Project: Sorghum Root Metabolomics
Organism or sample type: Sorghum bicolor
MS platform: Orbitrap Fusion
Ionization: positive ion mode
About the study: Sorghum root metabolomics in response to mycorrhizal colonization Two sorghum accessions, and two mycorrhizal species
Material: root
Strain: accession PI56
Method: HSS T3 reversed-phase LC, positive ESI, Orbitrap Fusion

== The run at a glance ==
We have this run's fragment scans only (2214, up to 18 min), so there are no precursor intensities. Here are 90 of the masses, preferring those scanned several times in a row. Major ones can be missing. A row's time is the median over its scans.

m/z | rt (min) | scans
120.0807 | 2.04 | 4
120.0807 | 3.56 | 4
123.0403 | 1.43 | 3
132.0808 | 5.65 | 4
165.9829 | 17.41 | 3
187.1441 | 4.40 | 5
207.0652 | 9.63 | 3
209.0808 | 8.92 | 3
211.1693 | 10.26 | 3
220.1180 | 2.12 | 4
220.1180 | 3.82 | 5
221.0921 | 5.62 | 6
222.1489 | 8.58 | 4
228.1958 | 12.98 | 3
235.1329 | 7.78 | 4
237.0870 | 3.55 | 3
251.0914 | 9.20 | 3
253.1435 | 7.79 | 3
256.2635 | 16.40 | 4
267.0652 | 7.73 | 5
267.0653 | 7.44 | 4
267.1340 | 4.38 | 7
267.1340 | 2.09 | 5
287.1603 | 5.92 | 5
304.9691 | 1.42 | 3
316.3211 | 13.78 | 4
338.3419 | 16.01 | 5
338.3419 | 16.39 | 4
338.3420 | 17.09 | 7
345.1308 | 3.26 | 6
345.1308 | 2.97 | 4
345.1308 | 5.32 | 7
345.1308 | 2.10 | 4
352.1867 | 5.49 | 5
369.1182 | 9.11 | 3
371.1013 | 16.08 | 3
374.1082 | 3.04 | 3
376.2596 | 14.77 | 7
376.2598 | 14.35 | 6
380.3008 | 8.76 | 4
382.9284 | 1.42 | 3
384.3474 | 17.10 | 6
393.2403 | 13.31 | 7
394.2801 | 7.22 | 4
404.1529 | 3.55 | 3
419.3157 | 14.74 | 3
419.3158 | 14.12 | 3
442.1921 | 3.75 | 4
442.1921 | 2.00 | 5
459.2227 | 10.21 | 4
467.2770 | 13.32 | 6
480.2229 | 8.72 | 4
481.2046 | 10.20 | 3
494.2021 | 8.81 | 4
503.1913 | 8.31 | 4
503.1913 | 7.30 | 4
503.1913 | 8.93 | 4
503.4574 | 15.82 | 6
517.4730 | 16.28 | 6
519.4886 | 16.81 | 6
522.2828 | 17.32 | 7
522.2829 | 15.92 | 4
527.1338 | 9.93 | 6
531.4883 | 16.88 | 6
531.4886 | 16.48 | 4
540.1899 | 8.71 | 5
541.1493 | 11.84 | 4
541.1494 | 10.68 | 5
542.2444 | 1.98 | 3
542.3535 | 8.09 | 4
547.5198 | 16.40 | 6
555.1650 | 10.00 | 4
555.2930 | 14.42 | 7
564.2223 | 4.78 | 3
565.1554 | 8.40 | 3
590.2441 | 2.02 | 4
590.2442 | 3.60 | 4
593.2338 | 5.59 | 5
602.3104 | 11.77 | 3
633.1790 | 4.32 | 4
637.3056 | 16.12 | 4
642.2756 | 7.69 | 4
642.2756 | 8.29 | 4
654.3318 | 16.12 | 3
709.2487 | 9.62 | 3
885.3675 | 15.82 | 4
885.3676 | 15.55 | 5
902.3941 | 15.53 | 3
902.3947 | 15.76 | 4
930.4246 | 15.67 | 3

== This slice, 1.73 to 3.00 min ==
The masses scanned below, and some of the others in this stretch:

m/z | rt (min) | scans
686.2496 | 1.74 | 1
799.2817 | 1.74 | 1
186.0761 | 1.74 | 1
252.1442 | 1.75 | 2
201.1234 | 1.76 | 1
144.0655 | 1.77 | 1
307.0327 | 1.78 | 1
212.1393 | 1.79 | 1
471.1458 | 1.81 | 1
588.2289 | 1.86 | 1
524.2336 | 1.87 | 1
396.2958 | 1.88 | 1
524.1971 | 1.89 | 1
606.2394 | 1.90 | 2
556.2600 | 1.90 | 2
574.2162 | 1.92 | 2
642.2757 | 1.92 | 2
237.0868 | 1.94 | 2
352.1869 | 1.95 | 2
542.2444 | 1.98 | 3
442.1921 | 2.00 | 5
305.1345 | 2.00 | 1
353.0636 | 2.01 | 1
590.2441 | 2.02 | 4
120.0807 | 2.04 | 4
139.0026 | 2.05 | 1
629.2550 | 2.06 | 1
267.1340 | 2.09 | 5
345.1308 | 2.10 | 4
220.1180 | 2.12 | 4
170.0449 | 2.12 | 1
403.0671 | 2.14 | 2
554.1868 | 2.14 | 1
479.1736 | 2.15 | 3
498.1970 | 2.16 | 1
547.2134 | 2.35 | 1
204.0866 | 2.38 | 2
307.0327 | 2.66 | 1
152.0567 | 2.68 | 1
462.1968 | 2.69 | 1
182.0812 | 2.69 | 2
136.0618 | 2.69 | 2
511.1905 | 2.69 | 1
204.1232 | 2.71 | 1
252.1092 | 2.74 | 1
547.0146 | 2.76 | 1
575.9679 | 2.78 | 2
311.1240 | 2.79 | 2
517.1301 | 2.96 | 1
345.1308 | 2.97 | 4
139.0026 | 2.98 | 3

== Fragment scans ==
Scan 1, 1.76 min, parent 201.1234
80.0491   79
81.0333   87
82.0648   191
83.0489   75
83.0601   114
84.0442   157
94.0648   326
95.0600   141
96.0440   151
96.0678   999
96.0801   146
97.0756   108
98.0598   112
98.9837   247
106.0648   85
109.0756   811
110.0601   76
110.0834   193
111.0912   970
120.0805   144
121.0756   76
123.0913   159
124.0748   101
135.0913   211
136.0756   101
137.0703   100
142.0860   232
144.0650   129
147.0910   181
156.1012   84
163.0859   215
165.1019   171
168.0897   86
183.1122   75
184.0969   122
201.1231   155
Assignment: Likely formula C9H16N2O3 ([M+H]+, ion C9H17N2O3+).

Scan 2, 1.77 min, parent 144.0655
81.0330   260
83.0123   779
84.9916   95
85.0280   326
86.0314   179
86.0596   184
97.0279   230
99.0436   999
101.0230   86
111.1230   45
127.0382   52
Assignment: The ion is C6H10NO3+.

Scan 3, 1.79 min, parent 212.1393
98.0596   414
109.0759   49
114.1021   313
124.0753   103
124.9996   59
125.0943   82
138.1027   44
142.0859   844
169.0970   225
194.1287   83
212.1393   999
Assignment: The ion is C10H18N3O2+.

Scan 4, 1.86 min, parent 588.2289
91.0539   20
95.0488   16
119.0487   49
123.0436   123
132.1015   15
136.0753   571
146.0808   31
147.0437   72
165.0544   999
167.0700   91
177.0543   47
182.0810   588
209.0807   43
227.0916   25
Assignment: Ion formula probably C26H38NO14+. This ion alone may not settle the call.

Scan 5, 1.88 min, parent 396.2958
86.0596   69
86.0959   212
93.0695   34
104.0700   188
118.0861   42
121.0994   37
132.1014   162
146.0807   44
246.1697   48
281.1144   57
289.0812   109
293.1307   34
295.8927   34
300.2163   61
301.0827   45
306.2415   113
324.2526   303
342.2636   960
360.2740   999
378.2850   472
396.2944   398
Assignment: Formula C19H41NO7 ([M+H]+), rings plus double bonds: 0. No structure assigned.

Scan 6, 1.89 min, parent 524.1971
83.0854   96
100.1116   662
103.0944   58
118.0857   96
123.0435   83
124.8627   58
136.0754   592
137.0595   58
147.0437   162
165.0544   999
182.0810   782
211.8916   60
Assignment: The ion is best explained as C21H34NO14+.

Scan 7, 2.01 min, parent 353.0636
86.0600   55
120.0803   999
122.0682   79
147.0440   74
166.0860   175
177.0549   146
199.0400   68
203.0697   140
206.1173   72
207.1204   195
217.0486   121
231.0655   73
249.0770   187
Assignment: By mass alone: 166.0860 C9H12NO2+, 120.0803 C8H10N+, 86.0600 C4H8NO+. Commonly read as 120.0803 (phenylalanine immonium), though other structures fit.

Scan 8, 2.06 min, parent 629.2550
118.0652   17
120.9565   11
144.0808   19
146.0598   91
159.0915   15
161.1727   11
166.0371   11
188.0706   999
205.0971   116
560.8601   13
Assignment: Candidate ion formulas, none certain: C28H41N2O14+ 0.50.

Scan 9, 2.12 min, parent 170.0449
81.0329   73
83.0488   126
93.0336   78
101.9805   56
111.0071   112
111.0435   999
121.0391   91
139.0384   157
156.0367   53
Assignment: The ion is C7H8NO4+.

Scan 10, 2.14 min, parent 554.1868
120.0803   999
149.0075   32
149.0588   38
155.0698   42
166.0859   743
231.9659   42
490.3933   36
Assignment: Ion formula probably C25H32NO13+. Class: Carboxylic acids and derivatives.

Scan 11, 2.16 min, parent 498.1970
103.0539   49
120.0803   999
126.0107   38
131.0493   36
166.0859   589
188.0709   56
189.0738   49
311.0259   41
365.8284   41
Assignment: The ion is C23H32NO11+.

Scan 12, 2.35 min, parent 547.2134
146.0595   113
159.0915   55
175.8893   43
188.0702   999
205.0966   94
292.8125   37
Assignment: By mass alone: 159.0915 C10H11N2+. Candidate ion formulas, none certain: C23H35N2O13+ 0.71.

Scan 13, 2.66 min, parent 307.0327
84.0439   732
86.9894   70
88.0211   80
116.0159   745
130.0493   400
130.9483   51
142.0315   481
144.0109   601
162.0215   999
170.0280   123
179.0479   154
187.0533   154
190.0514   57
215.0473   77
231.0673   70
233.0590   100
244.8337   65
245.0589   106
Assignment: By mass alone: 130.0493 C5H8NO3+, 84.0439 C4H6NO+. Commonly read as 84.0439 (glutamate or glutamine fragment), though other structures fit.

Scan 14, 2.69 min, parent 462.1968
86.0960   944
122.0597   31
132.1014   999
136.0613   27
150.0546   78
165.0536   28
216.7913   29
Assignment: Ion formula probably C20H32NO11+.

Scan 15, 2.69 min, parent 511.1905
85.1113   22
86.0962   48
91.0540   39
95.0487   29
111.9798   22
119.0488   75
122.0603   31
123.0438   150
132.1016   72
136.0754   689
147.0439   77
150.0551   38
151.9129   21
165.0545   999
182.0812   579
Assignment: By mass alone: 136.0754 C8H10NO+, 132.1016 C6H14NO2+, 123.0438 C7H7O2+. Commonly read as 136.0754 (tyrosine immonium), though other structures fit.

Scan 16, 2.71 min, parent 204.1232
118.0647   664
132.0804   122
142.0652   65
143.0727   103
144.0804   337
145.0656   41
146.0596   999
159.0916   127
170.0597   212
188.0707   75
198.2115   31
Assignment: The ion is C9H18NO4+. A better scan would help confirm this. Much of the strong signal is not assigned to this ion.

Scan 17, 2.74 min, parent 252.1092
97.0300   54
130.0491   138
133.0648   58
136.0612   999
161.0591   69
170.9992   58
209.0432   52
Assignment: Likely formula C10H13N5O3 ([M+H]+, ion C10H14N5O3+).
Structure candidates for C10H13N5O3 [M+H]+, most likely first:
- 0.20 cordycepin, Nc1ncnc2c1ncn2C1OC(CO)CC1O
- 0.04 5'-deoxyadenosine, CC1OC(n2cnc3c(N)ncnc32)C(O)C1O
- 0.76 none of these

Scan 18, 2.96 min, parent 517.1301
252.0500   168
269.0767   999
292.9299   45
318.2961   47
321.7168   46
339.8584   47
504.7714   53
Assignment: Candidate ion formulas, none certain: C20H25N2O14+ 0.39.

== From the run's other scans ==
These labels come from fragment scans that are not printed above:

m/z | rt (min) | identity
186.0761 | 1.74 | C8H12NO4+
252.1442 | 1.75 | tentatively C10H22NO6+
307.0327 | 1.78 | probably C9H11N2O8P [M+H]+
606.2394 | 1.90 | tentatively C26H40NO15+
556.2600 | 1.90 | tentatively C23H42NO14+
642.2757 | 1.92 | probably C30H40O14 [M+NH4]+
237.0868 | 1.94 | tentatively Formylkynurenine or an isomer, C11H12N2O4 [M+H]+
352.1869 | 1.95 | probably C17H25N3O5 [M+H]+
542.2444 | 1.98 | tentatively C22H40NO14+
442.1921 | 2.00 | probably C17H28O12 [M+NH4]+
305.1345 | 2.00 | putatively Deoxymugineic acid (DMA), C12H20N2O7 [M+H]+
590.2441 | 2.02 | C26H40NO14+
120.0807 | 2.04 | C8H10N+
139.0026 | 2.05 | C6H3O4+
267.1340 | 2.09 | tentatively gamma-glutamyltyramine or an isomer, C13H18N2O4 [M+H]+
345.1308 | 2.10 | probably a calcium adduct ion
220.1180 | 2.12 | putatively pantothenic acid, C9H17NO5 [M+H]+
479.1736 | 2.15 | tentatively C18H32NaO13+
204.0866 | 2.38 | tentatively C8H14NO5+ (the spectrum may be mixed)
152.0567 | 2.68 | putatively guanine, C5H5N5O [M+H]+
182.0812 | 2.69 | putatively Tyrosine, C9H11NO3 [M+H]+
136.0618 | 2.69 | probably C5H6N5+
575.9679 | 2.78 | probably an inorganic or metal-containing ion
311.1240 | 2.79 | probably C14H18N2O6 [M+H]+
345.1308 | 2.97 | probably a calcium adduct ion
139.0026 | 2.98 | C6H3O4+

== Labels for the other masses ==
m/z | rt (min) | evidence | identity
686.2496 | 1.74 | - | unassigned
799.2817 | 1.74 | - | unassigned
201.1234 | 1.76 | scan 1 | probably C9H16N2O3 [M+H]+
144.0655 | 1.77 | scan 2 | C6H10NO3+
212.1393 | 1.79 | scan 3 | C10H18N3O2+
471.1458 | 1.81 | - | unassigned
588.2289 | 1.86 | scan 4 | tentatively C26H38NO14+
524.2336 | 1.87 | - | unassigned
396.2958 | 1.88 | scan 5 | probably C19H41NO7 [M+H]+
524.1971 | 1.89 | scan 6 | C21H34NO14+
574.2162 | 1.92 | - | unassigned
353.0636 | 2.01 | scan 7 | unassigned
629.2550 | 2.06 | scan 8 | unassigned
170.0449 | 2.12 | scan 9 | C7H8NO4+
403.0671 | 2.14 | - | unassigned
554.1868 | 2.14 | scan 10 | tentatively C25H32NO13+
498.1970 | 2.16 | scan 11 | C23H32NO11+
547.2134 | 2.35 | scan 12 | unassigned
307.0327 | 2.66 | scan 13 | unassigned
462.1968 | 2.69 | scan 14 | tentatively C20H32NO11+
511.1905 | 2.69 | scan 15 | unassigned
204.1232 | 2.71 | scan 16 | probably C9H18NO4+ (the spectrum may be mixed)
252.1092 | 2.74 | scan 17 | probably C10H13N5O3 [M+H]+
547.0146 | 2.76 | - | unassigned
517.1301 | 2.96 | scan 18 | unassigned